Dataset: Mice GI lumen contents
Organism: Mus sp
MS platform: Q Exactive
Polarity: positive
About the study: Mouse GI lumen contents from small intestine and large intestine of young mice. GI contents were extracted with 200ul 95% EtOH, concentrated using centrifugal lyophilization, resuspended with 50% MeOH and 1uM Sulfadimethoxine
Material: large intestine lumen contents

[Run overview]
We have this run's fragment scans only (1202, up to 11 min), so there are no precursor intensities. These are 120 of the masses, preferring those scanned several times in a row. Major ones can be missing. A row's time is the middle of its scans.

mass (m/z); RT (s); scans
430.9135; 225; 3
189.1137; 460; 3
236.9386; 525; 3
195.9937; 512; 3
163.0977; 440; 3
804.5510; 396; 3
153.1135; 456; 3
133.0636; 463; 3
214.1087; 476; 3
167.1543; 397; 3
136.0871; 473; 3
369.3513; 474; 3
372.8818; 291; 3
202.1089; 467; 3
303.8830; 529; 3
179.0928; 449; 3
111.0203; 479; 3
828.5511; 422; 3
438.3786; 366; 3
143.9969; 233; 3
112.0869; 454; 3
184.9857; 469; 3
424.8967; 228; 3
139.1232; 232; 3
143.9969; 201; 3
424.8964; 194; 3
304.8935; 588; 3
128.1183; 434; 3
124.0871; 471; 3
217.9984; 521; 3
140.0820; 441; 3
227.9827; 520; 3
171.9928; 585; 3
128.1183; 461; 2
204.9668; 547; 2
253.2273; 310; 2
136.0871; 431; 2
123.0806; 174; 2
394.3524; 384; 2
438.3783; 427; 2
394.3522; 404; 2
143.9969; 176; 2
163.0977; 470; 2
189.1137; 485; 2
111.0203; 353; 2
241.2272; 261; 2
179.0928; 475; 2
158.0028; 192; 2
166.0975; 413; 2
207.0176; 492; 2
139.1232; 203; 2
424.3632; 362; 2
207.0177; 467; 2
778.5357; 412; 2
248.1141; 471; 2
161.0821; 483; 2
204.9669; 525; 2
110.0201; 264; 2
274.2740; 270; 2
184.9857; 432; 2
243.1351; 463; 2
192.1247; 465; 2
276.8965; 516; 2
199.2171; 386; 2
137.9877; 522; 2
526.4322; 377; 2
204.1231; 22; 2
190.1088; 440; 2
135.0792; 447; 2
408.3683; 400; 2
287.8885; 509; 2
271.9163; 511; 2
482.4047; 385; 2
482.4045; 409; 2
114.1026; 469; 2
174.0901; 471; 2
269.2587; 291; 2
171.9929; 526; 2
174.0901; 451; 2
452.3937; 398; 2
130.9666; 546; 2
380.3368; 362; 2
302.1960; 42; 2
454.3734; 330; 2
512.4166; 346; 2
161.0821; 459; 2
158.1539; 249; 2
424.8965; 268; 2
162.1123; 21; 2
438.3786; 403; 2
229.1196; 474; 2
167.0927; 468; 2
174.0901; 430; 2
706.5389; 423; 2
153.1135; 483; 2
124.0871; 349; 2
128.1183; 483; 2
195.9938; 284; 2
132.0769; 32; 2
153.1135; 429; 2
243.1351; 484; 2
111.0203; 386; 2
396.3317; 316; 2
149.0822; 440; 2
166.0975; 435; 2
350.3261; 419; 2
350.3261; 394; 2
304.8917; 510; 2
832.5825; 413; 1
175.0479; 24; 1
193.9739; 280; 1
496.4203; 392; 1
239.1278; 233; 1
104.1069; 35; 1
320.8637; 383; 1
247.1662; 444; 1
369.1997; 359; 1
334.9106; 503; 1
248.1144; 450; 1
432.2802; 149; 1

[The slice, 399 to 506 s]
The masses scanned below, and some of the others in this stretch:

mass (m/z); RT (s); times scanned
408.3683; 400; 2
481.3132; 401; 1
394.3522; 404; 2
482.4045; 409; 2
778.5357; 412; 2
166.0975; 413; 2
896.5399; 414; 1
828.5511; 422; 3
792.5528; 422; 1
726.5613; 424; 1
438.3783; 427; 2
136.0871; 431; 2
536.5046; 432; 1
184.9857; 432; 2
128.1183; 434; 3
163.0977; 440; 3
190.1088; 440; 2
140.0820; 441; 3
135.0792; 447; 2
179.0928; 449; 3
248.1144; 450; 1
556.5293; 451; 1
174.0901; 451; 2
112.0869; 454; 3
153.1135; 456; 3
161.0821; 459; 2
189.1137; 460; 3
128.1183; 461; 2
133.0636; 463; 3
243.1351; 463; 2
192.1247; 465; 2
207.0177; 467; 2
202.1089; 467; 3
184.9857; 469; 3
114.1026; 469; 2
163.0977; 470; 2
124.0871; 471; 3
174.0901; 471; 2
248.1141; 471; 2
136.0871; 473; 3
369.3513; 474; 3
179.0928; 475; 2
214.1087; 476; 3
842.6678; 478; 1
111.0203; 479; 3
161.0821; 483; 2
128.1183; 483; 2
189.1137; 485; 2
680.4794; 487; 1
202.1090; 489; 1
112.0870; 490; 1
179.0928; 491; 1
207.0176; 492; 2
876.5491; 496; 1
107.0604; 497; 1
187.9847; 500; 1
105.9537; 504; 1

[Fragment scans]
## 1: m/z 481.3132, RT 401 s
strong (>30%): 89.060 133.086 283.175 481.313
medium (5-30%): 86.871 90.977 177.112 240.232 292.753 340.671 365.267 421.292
Ion C25H46NaO7+, likely [M+Na]+ of C25H46O7; structure open. Another ion of the same compound would help confirm this. Estimated probability 0.89.
Peak assignments:
  283.175: C12H27O7+
  365.267: C20H38NaO4+
  421.292: C23H42NaO5+ (loss of C2H4O2)
  481.313: C25H46NaO7+ precursor

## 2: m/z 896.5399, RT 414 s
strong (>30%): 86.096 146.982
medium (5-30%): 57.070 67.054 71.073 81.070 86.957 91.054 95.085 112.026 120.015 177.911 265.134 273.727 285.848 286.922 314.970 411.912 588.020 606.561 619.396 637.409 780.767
By mass alone: 95.085 C7H11+, 91.054 C7H7+, 86.096 C5H12N+, 81.070 C6H9+, 67.054 C5H7+, 57.070 C4H9+. Often a marker: 86.096 (leucine or isoleucine immonium); isomers are possible.

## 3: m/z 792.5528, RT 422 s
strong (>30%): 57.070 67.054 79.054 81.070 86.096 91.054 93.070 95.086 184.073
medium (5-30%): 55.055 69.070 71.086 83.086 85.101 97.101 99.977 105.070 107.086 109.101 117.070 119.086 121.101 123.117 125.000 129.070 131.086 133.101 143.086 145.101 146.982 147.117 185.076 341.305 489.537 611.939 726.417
Tentative composition C45H79NO8P+.
Peak assignments:
  55.055: C4H7+
  57.070: C4H9+
  67.054: C5H7+
  69.070: C5H9+
  71.086: C5H11+
  79.054: C6H7+
  81.070: C6H9+
  83.086: C6H11+
  85.101: C6H13+
  86.096: C5H12N+
  91.054: C7H7+
  93.070: C7H9+
  95.086: C7H11+
  97.101: C7H13+
  105.070: C8H9+
  107.086: C8H11+
  109.101: C8H13+
  117.070: C9H9+
  119.086: C9H11+
  121.101: C9H13+
  123.117: C9H15+
  125.000: C2H6O4P+
  129.070: C10H9+
  131.086: C10H11+
  133.101: C10H13+
  143.086: C11H11+
  145.101: C11H13+
  147.117: C11H15+
  184.073: C5H15NO4P+
  341.305: C21H41O3+

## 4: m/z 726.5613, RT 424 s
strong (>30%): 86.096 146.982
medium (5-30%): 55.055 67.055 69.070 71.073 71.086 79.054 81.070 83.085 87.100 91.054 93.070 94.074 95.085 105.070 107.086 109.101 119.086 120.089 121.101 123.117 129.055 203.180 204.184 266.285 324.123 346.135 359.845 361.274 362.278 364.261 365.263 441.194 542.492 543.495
By mass alone: 129.055 C6H9O3+, 123.117 C9H15+, 121.101 C9H13+, 119.086 C9H11+, 109.101 C8H13+, 107.086 C8H11+, 105.070 C8H9+, 95.085 C7H11+, 93.070 C7H9+, 91.054 C7H7+, 86.096 C5H12N+, 83.085 C6H11+, 81.070 C6H9+, 79.054 C6H7+, 71.086 C5H11+, 69.070 C5H9+, 67.055 C5H7+, 55.055 C4H7+. Often a marker: 86.096 (leucine or isoleucine immonium); isomers are possible.

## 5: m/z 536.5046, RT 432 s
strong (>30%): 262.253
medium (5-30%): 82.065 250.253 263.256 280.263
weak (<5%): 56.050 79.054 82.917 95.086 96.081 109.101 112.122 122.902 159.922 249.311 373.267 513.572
Tentatively the lipid Cer 34:2;O2 (C34H65NO3, [M+H]+). Estimated probability 0.52.
Peak assignments:
  82.065: C5H8N+
  95.086: C7H11+
  250.253: C17H32N+
  262.253: C18H32N+
  280.263: C18H34NO+

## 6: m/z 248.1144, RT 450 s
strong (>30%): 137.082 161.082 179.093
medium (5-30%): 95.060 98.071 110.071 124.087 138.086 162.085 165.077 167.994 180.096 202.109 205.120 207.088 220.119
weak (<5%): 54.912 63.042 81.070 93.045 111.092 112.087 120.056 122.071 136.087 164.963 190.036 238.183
Tentative composition C11H14N5O2+. Estimated probability 0.61.
Peak assignments:
  93.045: C5H5N2+
  95.060: C5H7N2+
  98.071: C4H8N3+
  110.071: C5H8N3+
  111.092: C6H11N2+
  112.087: C5H10N3+
  120.056: C6H6N3+
  122.071: C6H8N3+
  124.087: C6H10N3+
  136.087: C7H10N3+
  137.082: C6H9N4+
  161.082: C8H9N4+ (loss of C3H5NO2)
  165.077: C7H9N4O+ (loss of C4H5NO)
  179.093: C8H11N4O+ (loss of C3H3NO)
  202.109: C10H12N5+ (loss of CH2O2)
  207.088: C9H11N4O2+ (loss of C2H3N)
  220.119: C10H14N5O+ (loss of CO)

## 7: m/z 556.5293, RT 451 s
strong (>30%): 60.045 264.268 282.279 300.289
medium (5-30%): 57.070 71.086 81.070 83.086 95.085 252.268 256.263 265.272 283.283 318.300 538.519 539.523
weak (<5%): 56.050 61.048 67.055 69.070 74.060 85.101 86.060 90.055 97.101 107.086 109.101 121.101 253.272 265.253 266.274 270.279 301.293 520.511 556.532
Likely the lipid Cer 34:0;O3 (C34H69NO4, [M+H]+). Estimated probability 0.71.
Peak assignments:
  57.070: C4H9+
  60.045: C2H6NO+
  67.055: C5H7+
  69.070: C5H9+
  71.086: C5H11+
  81.070: C6H9+
  83.086: C6H11+
  90.055: C3H8NO2+
  95.085: C7H11+
  109.101: C8H13+
  252.268: C17H34N+
  256.263: C16H34NO+
  264.268: C18H34N+
  265.253: C18H33O+
  282.279: C18H36NO+
  300.289: C18H38NO2+
  318.300: C18H40NO3+
  538.519: C34H68NO3+ (loss of H2O)
  556.532: C34H70NO4+ precursor

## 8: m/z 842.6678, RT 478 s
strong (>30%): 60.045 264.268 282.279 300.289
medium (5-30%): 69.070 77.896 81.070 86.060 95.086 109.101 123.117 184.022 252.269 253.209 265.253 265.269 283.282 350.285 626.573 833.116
By mass alone: 123.117 C9H15+, 109.101 C8H13+, 95.086 C7H11+, 86.060 C4H8NO+, 81.070 C6H9+, 69.070 C5H9+, 60.045 C2H6NO+.

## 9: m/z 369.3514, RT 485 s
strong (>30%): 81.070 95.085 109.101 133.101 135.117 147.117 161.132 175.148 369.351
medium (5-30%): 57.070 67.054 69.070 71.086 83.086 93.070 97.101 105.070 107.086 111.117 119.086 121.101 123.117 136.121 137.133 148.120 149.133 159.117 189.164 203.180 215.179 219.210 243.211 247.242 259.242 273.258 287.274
Ion formula C27H45+; adduct and structure open. Estimated probability 1.00.
Peak assignments:
  57.070: C4H9+
  67.054: C5H7+
  69.070: C5H9+
  71.086: C5H11+
  81.070: C6H9+
  83.086: C6H11+
  93.070: C7H9+
  95.085: C7H11+
  97.101: C7H13+
  105.070: C8H9+
  107.086: C8H11+
  109.101: C8H13+
  111.117: C8H15+
  119.086: C9H11+
  121.101: C9H13+
  123.117: C9H15+
  133.101: C10H13+
  135.117: C10H15+
  137.133: C10H17+
  147.117: C11H15+
  149.133: C11H17+
  159.117: C12H15+
  161.132: C12H17+
  175.148: C13H19+
  189.164: C14H21+
  203.180: C15H23+
  215.179: C16H23+
  219.210: C16H27+
  243.211: C18H27+
  247.242: C18H31+
  259.242: C19H31+
  273.258: C20H33+ (loss of C7H12)
  287.274: C21H35+ (loss of C6H10)
  369.351: C27H45+ precursor

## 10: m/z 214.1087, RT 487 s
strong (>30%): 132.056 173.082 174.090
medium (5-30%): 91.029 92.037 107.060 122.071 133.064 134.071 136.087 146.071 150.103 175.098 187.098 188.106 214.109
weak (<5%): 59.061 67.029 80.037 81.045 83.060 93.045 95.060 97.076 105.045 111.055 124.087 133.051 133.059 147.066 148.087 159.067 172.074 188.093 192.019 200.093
Ion formula C11H12N5+; adduct and structure open. Estimated probability 0.96.
Peak assignments:
  91.029: C5H3N2+
  93.045: C5H5N2+
  95.060: C5H7N2+
  97.076: C5H9N2+
  105.045: C6H5N2+
  107.060: C6H7N2+
  122.071: C6H8N3+ (loss of C5H4N2)
  132.056: C7H6N3+ (loss of C4H6N2)
  133.064: C7H7N3+•
  134.071: C7H8N3+ (loss of C4H4N2)
  136.087: C7H10N3+ (loss of C4H2N2)
  146.071: C8H8N3+ (loss of C3H4N2)
  147.066: C7H7N4+ (loss of C4H5N)
  173.082: C9H9N4+ (loss of C2H3N)
  174.090: C9H10N4+•
  175.098: C9H11N4+ (loss of C2HN)
  187.098: C10H11N4+ (loss of HCN)
  188.106: C10H12N4+•
  200.093: C10H10N5+ (loss of CH2)
  214.109: C11H12N5+ precursor

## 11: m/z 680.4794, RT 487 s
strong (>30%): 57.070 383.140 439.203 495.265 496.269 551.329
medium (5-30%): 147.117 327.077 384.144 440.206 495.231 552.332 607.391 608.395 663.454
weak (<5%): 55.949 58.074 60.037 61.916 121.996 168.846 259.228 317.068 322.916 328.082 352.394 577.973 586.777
[M+NH4]+ of C42H63O4P, probably Tris(2,4-di-tert-butylphenyl)phosphate, CC(C)(C)c1ccc(OP(=O)(Oc2ccc(C(C)(C)C)cc2C(C)(C)C)Oc2ccc(C(C)(C)C)cc2C(C)(C)C)c(C(C)(C)C)c1. Estimated probability 0.70.
Peak assignments:
  57.070: C4H9+ from *C(C)(C)C
  147.117: C11H15+
  327.077: C18H16O4P+
  352.394: C24H50N+
  383.140: C22H24O4P+
  439.203: C26H32O4P+
  495.265: C30H40O4P+
  551.329: C34H48O4P+
  607.391: C38H56O4P+ (loss of C4H11N)
  663.454: C42H64O4P+ (loss of NH3)
Ranked candidates for C42H63O4P [M+NH4]+:
  70% Tris(2,4-di-tert-butylphenyl)phosphate, CC(C)(C)c1ccc(OP(=O)(Oc2ccc(C(C)(C)C)cc2C(C)(C)C)Oc2ccc(C(C)(C)C)cc2C(C)(C)C)c(C(C)(C)C)c1
  30% not listed

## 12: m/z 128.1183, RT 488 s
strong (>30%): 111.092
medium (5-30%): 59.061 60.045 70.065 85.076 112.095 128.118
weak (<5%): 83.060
Ion formula C6H14N3+; adduct and structure open. Estimated probability 1.00.
Peak assignments:
  59.061: C2H7N2+ (loss of C4H7N)
  70.065: C4H8N+ (loss of C2H6N2)
  83.060: C4H7N2+ (loss of C2H7N)
  85.076: C4H9N2+ (loss of C2H5N)
  111.092: C6H11N2+ (loss of NH3)
  128.118: C6H14N3+ precursor
Ranked candidates for C6H13N3 [M+H]+:
  10% 2-(2-methyl-4,5-dihydroimidazol-1-yl)ethanamine, CC1=NCCN1CCN
  90% not listed

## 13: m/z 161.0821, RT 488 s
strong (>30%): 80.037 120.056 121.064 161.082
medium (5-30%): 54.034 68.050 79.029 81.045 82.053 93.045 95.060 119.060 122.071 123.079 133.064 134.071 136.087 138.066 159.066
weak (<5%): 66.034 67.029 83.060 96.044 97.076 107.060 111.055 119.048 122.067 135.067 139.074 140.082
Ion formula C8H9N4+; adduct and structure open. Estimated probability 1.00.
Peak assignments:
  54.034: C3H4N+
  68.050: C4H6N+ (loss of C4H3N3)
  79.029: C4H3N2+ (loss of C4H6N2)
  80.037: C4H4N2+•
  81.045: C4H5N2+ (loss of C4H4N2)
  93.045: C5H5N2+ (loss of C3H4N2)
  95.060: C5H7N2+ (loss of C3H2N2)
  119.060: C7H7N2+ (loss of CH2N2)
  120.056: C6H6N3+ (loss of C2H3N)
  121.064: C6H7N3+•
  122.071: C6H8N3+ (loss of C2HN)
  134.071: C7H8N3+ (loss of HCN)
  161.082: C8H9N4+ precursor

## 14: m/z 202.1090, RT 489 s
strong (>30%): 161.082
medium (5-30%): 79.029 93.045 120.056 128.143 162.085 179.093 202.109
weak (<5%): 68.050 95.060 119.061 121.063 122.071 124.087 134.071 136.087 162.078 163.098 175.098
Ion formula C10H12N5+; adduct and structure open. Estimated probability 0.99.
Peak assignments:
  79.029: C4H3N2+
  93.045: C5H5N2+
  120.056: C6H6N3+ (loss of C4H6N2)
  161.082: C8H9N4+ (loss of C2H3N)
  202.109: C10H12N5+ precursor

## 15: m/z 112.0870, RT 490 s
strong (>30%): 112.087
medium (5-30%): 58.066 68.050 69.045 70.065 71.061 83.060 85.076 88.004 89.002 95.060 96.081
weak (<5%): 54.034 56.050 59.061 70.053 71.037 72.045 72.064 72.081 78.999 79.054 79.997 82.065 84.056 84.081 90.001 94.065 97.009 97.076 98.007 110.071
Ion formula C5H10N3+; adduct and structure open. Estimated probability 1.00.
Peak assignments:
  54.034: C3H4N+ (loss of C2H6N2)
  56.050: C3H6N+ (loss of C2H4N2)
  58.066: C3H8N+ (loss of C2H2N2)
  59.061: C2H7N2+ (loss of C3H3N)
  68.050: C4H6N+ (loss of CH4N2)
  69.045: C3H5N2+ (loss of C2H5N)
  70.065: C4H8N+ (loss of CH2N2)
  71.061: C3H7N2+ (loss of C2H3N)
  72.081: C4H10N+ (loss of CN2)
  83.060: C4H7N2+ (loss of CH3N)
  85.076: C4H9N2+ (loss of HCN)
  95.060: C5H7N2+ (loss of NH3)
  112.087: C5H10N3+ precursor

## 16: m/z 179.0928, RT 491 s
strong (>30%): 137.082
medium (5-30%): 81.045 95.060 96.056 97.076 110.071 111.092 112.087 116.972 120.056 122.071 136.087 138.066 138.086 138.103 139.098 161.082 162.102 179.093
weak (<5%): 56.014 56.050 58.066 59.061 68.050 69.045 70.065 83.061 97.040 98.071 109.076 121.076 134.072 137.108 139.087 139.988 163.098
Ion formula C8H11N4O+; adduct and structure open. Estimated probability 0.96.
Peak assignments:
  56.014: C2H2NO+
  58.066: C3H8N+
  68.050: C4H6N+
  70.065: C4H8N+
  81.045: C4H5N2+ (loss of C4H6N2O)
  95.060: C5H7N2+ (loss of C3H4N2O)
  96.056: C4H6N3+ (loss of C4H5NO)
  97.040: C4H5N2O+ (loss of C4H6N2)
  97.076: C5H9N2+ (loss of C3H2N2O)
  110.071: C5H8N3+ (loss of C3H3NO)
  111.092: C6H11N2+ (loss of C2N2O)
  112.087: C5H10N3+ (loss of C3HNO)
  120.056: C6H6N3+ (loss of C2H5NO)
  121.076: C7H9N2+ (loss of CH2N2O)
  122.071: C6H8N3+ (loss of C2H3NO)
  136.087: C7H10N3+ (loss of HNCO)
  137.082: C6H9N4+ (loss of C2H2O)
  138.066: C6H8N3O+ (loss of C2H3N)
  161.082: C8H9N4+ (loss of H2O)
  179.093: C8H11N4O+ precursor

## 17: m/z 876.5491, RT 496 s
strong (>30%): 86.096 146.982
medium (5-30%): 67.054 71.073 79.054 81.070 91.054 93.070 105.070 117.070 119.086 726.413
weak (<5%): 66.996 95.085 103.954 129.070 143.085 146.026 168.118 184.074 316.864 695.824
Likely the lipid PC 42:10 (C50H80NO8P, [M+Na]+). Estimated probability 0.77.
Peak assignments:
  67.054: C5H7+
  79.054: C6H7+
  81.070: C6H9+
  86.096: C5H12N+
  91.054: C7H7+
  93.070: C7H9+
  95.085: C7H11+
  105.070: C8H9+
  117.070: C9H9+
  119.086: C9H11+
  129.070: C10H9+
  143.085: C11H11+
  146.982: C2H5NaO4P+

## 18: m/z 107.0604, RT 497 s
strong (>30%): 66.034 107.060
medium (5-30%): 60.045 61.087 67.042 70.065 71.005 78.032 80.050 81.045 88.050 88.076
Ion formula C6H7N2+; adduct and structure open. Estimated probability 1.00.
Peak assignments:
  66.034: C4H4N+ (loss of C2H3N)
  80.050: C5H6N+ (loss of HCN)
  81.045: C4H5N2+ (loss of C2H2)
  107.060: C6H7N2+ precursor

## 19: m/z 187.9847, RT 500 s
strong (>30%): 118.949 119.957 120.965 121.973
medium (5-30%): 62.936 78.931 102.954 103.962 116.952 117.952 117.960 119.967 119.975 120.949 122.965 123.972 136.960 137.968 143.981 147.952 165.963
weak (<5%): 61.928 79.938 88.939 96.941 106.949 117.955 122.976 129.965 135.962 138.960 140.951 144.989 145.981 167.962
Likely inorganic or metal-containing ion. Estimated probability 0.80.

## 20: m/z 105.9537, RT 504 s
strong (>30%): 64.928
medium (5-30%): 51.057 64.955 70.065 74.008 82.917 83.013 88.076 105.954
Likely inorganic or metal-containing ion. This scan alone may not settle the call. Estimated probability 0.78.

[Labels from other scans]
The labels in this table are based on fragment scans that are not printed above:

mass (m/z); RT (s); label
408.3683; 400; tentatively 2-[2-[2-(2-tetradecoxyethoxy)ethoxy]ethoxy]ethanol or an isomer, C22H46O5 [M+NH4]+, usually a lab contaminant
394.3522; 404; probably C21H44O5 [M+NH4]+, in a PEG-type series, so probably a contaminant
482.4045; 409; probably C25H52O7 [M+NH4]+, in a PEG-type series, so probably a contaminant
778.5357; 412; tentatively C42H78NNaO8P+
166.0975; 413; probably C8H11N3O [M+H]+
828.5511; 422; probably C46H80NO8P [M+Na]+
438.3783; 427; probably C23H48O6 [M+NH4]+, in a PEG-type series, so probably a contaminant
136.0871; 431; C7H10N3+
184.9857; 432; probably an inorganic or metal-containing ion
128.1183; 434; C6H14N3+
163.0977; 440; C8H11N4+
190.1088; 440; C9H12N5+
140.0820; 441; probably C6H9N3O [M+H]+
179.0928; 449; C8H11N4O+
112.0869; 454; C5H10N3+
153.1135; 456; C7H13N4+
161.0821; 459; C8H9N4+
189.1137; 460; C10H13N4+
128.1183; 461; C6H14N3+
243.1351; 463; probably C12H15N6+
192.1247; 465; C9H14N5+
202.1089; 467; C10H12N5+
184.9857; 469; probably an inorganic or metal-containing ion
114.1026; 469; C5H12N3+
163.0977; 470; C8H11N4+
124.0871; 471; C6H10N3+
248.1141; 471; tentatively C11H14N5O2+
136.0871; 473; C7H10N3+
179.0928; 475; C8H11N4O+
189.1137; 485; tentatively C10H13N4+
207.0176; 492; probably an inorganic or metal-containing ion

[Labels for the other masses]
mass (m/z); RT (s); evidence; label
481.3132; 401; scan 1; probably C25H46O7 [M+Na]+
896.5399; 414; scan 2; unknown
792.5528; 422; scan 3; tentatively C45H79NO8P+
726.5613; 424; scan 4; unknown
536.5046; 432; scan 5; tentatively Cer 34:2;O2, C34H65NO3 [M+H]+
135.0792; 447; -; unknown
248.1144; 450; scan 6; tentatively C11H14N5O2+
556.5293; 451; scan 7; likely Cer 34:0;O3, C34H69NO4 [M+H]+
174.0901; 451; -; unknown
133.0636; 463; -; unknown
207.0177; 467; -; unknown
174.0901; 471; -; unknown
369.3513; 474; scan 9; C27H45+
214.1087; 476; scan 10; C11H12N5+
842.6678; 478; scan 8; unknown
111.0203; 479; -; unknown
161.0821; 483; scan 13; C8H9N4+
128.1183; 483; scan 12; C6H14N3+
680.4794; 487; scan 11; likely Tris(2,4-di-tert-butylphenyl)phosphate, C42H63O4P [M+NH4]+, usually a lab contaminant
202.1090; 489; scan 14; C10H12N5+
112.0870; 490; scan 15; C5H10N3+
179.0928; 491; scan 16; C8H11N4O+
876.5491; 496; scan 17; likely PC 42:10, C50H80NO8P [M+Na]+
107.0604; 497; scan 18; C6H7N2+
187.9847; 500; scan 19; probably an inorganic or metal-containing ion
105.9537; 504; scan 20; probably an inorganic or metal-containing ion